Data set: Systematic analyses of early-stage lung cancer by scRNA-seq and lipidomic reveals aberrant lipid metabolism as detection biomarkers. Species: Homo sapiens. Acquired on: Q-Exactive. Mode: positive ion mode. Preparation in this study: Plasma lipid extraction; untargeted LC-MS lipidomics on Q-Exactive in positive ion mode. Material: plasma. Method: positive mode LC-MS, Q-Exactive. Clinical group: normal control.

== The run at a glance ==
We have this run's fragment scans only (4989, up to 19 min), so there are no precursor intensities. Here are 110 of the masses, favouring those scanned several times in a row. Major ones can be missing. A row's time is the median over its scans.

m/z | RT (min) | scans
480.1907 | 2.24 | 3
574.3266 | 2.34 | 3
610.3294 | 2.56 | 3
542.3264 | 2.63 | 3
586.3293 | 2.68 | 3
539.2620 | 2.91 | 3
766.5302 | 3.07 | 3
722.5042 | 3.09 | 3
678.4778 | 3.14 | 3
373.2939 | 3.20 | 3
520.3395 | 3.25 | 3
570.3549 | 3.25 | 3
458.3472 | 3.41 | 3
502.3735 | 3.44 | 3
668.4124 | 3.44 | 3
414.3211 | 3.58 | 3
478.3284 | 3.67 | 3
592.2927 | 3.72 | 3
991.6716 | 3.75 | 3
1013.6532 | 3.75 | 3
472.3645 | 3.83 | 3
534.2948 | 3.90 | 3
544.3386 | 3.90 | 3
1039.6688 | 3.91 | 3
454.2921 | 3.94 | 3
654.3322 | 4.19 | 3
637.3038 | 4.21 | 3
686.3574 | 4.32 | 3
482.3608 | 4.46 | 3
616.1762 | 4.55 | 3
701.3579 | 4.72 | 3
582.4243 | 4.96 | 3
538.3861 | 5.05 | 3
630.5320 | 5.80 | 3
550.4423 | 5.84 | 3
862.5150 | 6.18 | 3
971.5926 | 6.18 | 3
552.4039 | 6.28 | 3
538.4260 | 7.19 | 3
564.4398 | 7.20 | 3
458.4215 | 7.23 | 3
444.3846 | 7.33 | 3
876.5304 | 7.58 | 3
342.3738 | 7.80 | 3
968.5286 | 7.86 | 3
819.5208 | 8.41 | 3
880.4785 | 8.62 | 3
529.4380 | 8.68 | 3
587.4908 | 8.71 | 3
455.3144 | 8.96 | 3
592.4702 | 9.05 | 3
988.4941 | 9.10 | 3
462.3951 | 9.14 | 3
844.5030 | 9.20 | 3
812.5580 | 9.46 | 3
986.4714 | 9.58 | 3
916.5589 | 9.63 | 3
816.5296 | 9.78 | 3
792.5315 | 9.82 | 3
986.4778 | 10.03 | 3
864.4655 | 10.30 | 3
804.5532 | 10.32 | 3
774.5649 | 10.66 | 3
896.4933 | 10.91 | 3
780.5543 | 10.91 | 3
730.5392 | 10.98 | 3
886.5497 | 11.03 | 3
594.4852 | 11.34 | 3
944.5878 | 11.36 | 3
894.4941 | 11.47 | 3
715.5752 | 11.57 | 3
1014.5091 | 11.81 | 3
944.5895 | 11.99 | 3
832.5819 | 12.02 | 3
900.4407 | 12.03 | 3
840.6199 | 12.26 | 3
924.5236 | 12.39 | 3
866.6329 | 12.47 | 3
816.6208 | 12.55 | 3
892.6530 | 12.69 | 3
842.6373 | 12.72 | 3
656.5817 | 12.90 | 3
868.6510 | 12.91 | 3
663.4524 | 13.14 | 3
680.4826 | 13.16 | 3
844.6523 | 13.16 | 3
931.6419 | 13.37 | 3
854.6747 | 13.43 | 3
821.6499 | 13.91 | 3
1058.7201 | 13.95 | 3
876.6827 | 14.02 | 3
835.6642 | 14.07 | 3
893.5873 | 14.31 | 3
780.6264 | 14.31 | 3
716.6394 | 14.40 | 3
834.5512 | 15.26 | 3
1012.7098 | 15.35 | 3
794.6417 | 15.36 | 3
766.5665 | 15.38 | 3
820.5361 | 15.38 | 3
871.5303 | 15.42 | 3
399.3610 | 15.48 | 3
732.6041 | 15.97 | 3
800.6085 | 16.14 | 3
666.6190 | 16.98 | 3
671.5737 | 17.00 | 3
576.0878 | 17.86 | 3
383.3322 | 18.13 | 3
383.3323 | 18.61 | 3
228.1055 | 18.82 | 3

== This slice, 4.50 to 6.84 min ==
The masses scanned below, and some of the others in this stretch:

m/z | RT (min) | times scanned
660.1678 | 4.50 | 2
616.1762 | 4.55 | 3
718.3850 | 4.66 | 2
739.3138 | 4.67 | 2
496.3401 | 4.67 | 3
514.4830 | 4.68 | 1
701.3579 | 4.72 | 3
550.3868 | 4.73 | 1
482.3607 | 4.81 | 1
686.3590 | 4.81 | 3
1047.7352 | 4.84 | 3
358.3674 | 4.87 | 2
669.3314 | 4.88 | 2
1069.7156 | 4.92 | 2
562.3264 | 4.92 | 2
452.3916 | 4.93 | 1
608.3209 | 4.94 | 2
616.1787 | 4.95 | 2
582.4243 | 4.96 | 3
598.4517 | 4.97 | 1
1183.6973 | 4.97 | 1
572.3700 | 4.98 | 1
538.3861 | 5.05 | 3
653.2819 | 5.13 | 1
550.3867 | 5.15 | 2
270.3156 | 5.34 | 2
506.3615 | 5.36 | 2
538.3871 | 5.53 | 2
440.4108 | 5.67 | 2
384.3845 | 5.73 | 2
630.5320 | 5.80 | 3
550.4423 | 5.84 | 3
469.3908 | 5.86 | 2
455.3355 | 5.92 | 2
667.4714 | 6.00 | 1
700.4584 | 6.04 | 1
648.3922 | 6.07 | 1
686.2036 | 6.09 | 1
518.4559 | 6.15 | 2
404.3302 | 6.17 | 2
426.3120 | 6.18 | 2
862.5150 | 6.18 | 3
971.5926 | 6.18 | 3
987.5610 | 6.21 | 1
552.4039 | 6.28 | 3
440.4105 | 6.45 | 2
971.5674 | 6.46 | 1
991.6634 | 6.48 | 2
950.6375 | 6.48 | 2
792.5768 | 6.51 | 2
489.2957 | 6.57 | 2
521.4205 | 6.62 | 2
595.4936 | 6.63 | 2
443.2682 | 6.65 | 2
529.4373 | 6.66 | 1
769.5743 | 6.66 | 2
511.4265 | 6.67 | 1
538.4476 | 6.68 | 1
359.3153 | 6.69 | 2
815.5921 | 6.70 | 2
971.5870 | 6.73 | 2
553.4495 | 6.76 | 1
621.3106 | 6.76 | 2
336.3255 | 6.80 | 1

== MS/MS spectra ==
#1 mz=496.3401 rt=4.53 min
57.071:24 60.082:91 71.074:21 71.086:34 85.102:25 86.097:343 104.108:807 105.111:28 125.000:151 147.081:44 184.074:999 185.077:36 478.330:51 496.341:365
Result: LPC 16:0, C24H50NO7P, [M+H]+; lysophosphatidylcholine by its class-specific fragments.
Fragment ions:
60.082 = C3H10N+
86.097 = C5H12N+
104.108 = C5H14NO+
125.000 = C2H6O4P+
147.081 = C10H11O+
478.330 = C24H49NO6P+ loss of H2O
496.341 = precursor

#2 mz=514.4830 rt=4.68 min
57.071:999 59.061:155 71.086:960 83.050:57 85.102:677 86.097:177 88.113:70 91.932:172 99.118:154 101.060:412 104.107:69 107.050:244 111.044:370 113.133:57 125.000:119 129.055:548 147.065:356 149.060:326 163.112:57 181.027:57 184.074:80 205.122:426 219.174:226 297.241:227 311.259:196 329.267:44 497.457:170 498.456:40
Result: Composition C31H64NO4+; not identified further. Class: Fatty Acyls.
Fragment ions:
57.071 = C4H9+
71.086 = C5H11+
83.050 = C5H7O+
85.102 = C6H13+
99.118 = C7H15+
101.060 = C5H9O2+
107.050 = C7H7O+
111.044 = C6H7O2+
113.133 = C8H17+
129.055 = C6H9O3+
147.065 = C6H11O4+
163.112 = C11H15O+
219.174 = C15H23O+
497.457 = C31H61O4+ loss of NH3
498.456 = C30H60NO4+ loss of CH4

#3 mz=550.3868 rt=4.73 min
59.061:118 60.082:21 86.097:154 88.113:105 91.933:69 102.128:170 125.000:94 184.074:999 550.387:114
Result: Lipid LPC 20:1 (C28H56NO7P, [M+H]+); chains and positions are not fixed.
Fragment ions:
86.097 = C5H12N+
88.113 = C5H14N+
102.128 = C6H16N+
125.000 = C2H6O4P+
550.387 = precursor

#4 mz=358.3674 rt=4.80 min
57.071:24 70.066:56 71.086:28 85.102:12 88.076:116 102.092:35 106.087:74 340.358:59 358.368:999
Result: Composition C22H48NO2+; not identified further.
Fragment ions:
57.071 = C4H9+
71.086 = C5H11+
85.102 = C6H13+
340.358 = C22H46NO+ loss of H2O
358.368 = precursor

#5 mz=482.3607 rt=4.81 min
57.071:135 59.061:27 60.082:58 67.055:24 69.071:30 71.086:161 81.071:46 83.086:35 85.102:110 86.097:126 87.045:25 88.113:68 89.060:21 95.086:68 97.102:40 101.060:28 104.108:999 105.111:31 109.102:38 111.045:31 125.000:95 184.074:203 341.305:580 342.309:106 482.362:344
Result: Level 3: C24H52NO6P | [M+H]+ | LPC O-16:0 or isomer. Branching and the place of the chain on the backbone are not determined.
Fragment ions:
57.071 = C4H9+
60.082 = C3H10N+
71.086 = C5H11+
85.102 = C6H13+
86.097 = C5H12N+
104.108 = C5H14NO+
125.000 = C2H6O4P+
482.362 = precursor

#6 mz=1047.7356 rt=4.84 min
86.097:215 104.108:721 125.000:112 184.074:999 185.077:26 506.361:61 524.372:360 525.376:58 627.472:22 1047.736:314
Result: Composition C52H109N2O14P2+; not identified further. Class: Glycerophospholipids.
Fragment ions:
86.097 = C5H12N+
104.108 = C5H14NO+
1047.736 = precursor

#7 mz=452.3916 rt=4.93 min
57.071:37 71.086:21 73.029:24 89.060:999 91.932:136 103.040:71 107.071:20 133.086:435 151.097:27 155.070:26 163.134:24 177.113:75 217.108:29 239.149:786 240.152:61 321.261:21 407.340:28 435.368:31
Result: [M+NH4]+ of C24H50O6; probably CCCCCCCCCCCCCCOCCOCCOCCOCCOCCO or a near isomer.
Fragment ions:
103.040 = C4H7O3+
239.149 = C10H23O6+

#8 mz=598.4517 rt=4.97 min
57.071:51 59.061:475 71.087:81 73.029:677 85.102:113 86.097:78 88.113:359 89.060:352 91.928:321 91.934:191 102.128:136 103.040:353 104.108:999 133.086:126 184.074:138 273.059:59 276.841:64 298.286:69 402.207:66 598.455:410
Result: Tentative composition C30H64NO10+. This spectrum alone may not be enough to confirm it.
Fragment ions:
57.071 = C4H9+
71.087 = C5H11+
73.029 = C3H5O2+
85.102 = C6H13+
89.060 = C4H9O2+
103.040 = C4H7O3+
133.086 = C6H13O3+
598.455 = precursor

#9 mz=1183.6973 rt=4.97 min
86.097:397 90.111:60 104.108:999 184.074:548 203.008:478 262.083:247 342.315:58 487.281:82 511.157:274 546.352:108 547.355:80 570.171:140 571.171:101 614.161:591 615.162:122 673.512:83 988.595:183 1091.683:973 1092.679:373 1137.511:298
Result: By mass alone: 104.108 C5H14NO+, 86.097 C5H12N+. Possible markers: 104.108 (choline). Formula: undetermined. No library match.

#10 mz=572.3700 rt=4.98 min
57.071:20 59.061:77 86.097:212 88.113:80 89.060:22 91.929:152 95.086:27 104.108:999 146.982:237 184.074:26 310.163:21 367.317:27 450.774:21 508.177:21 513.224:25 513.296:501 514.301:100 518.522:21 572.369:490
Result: Composition C28H56NNaO7P+; not identified further. Class: Glycerophospholipids.
Fragment ions:
86.097 = C5H12N+
88.113 = C5H14N+
104.108 = C5H14NO+
146.982 = C2H5NaO4P+
513.296 = C25H47NaO7P+ loss of C3H9N
572.369 = precursor

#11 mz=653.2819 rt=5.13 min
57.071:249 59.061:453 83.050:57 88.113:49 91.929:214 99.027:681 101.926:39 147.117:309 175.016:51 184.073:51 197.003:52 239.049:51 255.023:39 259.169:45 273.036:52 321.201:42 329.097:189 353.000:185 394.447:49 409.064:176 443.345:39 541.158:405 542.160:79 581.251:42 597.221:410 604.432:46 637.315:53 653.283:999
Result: Precursor ion composition C36H40F3N2O6+; no structure assigned.
Fragment ions:
57.071 = C4H9+
59.061 = C2H7N2+
83.050 = C5H7O+
88.113 = C5H14N+
99.027 = C2H5F2O2+
147.117 = C11H15+
541.158 = C28H24F3N2O6+ loss of C8H16
597.221 = C32H32F3N2O6+ loss of C4H8
653.283 = precursor

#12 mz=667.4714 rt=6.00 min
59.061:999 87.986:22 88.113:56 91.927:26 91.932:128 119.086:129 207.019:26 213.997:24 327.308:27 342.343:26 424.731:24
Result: By mass alone: 119.086 C9H11+, 88.113 C5H14N+, 59.061 C2H7N2+. Formula: undetermined. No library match.

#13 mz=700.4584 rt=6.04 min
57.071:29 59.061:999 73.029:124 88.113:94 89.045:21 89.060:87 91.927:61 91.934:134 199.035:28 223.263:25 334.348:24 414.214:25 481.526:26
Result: By mass alone: 89.060 C4H9O2+, 88.113 C5H14N+, 73.029 C3H5O2+, 59.061 C2H7N2+. Formula: undetermined. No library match.

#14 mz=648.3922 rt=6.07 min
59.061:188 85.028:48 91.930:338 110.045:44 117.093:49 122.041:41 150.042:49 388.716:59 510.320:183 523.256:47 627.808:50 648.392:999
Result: By mass alone: 117.093 C6H13O2+, 59.061 C2H7N2+. Formula: undetermined. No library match.

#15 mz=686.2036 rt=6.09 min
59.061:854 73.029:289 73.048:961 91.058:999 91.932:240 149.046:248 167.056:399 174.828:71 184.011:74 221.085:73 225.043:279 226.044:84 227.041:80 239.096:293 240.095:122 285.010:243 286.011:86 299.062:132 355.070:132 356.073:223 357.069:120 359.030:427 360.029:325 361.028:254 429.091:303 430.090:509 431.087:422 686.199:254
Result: Reads as siloxane background ion.

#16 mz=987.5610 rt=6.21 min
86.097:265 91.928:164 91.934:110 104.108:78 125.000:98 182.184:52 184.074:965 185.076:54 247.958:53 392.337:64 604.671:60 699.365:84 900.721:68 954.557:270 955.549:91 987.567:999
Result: By mass alone: 104.108 C5H14NO+, 86.097 C5H12N+. Formula: undetermined. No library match.

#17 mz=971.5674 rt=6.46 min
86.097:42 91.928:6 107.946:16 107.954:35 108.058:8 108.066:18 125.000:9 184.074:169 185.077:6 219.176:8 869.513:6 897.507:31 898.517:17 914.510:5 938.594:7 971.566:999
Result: By mass alone: 108.066 C3H10NO3+, 86.097 C5H12N+. Formula: undetermined. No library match.

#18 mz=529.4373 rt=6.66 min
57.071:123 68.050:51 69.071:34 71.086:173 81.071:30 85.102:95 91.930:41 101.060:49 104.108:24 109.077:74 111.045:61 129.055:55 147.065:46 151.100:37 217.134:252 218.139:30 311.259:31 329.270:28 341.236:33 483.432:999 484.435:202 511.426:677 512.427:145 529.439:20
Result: Tentative composition C33H57N2O3+. This ion alone may not settle the call.
Fragment ions:
57.071 = C4H9+
68.050 = C4H6N+
71.086 = C5H11+
85.102 = C6H13+
101.060 = C5H9O2+
109.077 = C6H9N2+
111.045 = C6H7O2+
129.055 = C6H9O3+
217.134 = C13H17N2O+
483.432 = C32H55N2O+ loss of CH2O2
511.426 = C33H55N2O2+ loss of H2O
529.439 = precursor

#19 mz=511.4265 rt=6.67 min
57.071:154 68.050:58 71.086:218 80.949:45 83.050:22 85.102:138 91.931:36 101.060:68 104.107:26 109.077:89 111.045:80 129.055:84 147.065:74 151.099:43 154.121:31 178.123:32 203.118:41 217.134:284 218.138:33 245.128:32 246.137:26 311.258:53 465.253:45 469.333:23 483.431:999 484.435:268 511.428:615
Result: Tentative composition C33H55N2O2+.
Fragment ions:
57.071 = C4H9+
68.050 = C4H6N+
71.086 = C5H11+
85.102 = C6H13+
101.060 = C5H9O2+
109.077 = C6H9N2+
111.045 = C6H7O2+
203.118 = C12H15N2O+
217.134 = C13H17N2O+
483.431 = C32H55N2O+ loss of CO
511.428 = precursor

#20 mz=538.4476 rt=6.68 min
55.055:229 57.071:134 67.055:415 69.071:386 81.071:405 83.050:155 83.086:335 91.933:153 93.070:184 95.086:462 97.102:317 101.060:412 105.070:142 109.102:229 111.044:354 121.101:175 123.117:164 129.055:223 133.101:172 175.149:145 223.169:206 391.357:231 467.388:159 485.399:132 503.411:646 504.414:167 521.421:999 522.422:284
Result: Tentative composition C32H60NO5+.
Fragment ions:
55.055 = C4H7+
57.071 = C4H9+
67.055 = C5H7+
69.071 = C5H9+
81.071 = C6H9+
83.050 = C5H7O+
83.086 = C6H11+
93.070 = C7H9+
95.086 = C7H11+
97.102 = C7H13+
101.060 = C5H9O2+
105.070 = C8H9+
109.102 = C8H13+
111.044 = C6H7O2+
121.101 = C9H13+
123.117 = C9H15+
129.055 = C6H9O3+
133.101 = C10H13+
175.149 = C13H19+
223.169 = C14H23O2+
391.357 = C26H47O2+ loss of C6H13NO3
467.388 = C32H51O2+
485.399 = C32H53O3+ loss of 2 H2O + NH3
503.411 = C32H55O4+ loss of H2O + NH3
521.421 = C32H57O5+ loss of NH3

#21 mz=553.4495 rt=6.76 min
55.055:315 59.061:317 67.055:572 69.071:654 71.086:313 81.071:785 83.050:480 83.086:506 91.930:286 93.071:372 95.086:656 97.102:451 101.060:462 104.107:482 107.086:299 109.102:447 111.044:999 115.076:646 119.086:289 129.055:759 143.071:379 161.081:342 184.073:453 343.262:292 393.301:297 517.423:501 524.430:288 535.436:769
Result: By mass alone: 119.086 C9H11+, 109.102 C8H13+, 107.086 C8H11+, 104.107 C5H14NO+, 97.102 C7H13+, 95.086 C7H11+, 93.071 C7H9+, 83.086 C6H11+, 81.071 C6H9+, 71.086 C5H11+, 69.071 C5H9+, 67.055 C5H7+, 59.061 C2H7N2+, 55.055 C4H7+. Possible markers: 104.107 (choline). Formula: undetermined. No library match.

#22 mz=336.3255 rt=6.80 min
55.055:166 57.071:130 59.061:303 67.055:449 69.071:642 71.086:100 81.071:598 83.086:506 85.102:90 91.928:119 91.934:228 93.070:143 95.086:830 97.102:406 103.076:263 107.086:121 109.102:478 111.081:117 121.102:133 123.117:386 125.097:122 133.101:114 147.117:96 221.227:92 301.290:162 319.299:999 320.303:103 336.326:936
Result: Composition C22H42NO+; not identified further.
Fragment ions:
55.055 = C4H7+
57.071 = C4H9+
67.055 = C5H7+
69.071 = C5H9+
71.086 = C5H11+
81.071 = C6H9+
83.086 = C6H11+
85.102 = C6H13+
93.070 = C7H9+
95.086 = C7H11+
97.102 = C7H13+
107.086 = C8H11+
109.102 = C8H13+
111.081 = C7H11O+
121.102 = C9H13+
123.117 = C9H15+
125.097 = C8H13O+
133.101 = C10H13+
147.117 = C11H15+
221.227 = C16H29+ loss of C6H13NO
301.290 = C22H37+ loss of H2O + NH3
319.299 = C22H39O+ loss of NH3
336.326 = precursor

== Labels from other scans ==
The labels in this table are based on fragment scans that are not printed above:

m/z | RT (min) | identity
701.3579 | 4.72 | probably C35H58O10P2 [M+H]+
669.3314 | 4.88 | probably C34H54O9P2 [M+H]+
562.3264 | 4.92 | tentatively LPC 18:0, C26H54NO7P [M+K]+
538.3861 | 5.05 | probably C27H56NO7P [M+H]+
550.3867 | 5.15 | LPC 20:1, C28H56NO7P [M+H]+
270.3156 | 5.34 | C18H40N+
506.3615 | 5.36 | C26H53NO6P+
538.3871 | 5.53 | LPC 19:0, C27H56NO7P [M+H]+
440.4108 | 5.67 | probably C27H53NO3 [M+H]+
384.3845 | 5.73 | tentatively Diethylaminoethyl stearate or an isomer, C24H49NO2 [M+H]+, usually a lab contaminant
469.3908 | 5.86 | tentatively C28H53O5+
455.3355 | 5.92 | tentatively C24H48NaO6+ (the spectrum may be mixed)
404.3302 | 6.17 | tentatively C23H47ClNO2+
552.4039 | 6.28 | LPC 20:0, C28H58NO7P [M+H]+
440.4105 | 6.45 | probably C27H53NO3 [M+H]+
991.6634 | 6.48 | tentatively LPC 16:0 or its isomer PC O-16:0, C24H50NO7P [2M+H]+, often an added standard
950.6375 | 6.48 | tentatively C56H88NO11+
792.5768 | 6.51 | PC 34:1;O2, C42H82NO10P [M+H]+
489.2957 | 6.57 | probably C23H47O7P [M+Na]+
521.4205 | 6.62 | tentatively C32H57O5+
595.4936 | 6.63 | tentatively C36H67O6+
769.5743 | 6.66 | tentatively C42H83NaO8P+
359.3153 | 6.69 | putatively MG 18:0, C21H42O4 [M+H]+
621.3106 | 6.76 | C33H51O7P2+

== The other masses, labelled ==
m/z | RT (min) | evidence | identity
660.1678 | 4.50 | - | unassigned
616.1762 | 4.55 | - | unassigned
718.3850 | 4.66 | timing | probably [M+NH4]+ of the molecule that gives 701.3579 (C35H58O10P2)
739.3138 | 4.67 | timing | probably [M+K]+ of the molecule that gives 701.3579 (C35H58O10P2)
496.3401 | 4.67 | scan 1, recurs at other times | LPC 16:0, C24H50NO7P [M+H]+ (perhaps background, or a peak's tail)
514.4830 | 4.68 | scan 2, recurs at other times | C31H64NO4+ (perhaps background, or a peak's tail)
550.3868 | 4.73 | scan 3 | LPC 20:1, C28H56NO7P [M+H]+
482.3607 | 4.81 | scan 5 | tentatively LPC O-16:0 or an isomer, C24H52NO6P [M+H]+
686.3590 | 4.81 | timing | probably [M+NH4]+ of the molecule that gives 669.3314 (C34H54O9P2)
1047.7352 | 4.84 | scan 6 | C52H109N2O14P2+
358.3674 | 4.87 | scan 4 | C22H48NO2+
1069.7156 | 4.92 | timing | probably [2M+Na]+ of the molecule that gives 562.3264 (tentatively LPC 18:0)
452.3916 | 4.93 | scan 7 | likely CCCCCCCCCCCCCCOCCOCCOCCOCCOCCO or an isomer, C24H50O6 [M+NH4]+, usually a lab contaminant
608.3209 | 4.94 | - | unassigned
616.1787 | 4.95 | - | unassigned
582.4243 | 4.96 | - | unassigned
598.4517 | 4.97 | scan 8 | tentatively C30H64NO10+
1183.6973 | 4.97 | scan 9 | unassigned
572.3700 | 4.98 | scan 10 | C28H56NNaO7P+
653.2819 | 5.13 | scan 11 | C36H40F3N2O6+
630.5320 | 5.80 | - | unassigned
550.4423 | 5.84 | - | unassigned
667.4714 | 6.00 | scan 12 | unassigned
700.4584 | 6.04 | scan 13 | unassigned
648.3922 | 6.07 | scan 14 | unassigned
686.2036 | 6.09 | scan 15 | probably a siloxane background ion
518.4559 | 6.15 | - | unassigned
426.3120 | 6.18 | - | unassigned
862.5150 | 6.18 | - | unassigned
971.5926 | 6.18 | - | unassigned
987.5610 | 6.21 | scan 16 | unassigned
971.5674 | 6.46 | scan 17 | unassigned
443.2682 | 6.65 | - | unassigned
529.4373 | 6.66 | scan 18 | tentatively C33H57N2O3+
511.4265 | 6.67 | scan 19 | tentatively C33H55N2O2+
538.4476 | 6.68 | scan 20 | tentatively C32H60NO5+
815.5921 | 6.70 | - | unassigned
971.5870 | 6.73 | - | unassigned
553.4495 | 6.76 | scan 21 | unassigned
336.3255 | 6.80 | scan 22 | C22H42NO+

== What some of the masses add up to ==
- At 4.72 min, 3 masses probably come from one molecule, C35H58O10P2: 701.3579 [M+H]+, 718.3850 [M+NH4]+ and 739.3138 [M+K]+.
- At 4.88 min, 2 masses probably come from one molecule, C34H54O9P2: 669.3314 [M+H]+ and 686.3590 [M+NH4]+.
- At 4.92 min, 2 masses probably come from one molecule, tentatively LPC 18:0 (C26H54NO7P): 562.3264 [M+K]+ and 1069.7156 [2M+Na]+.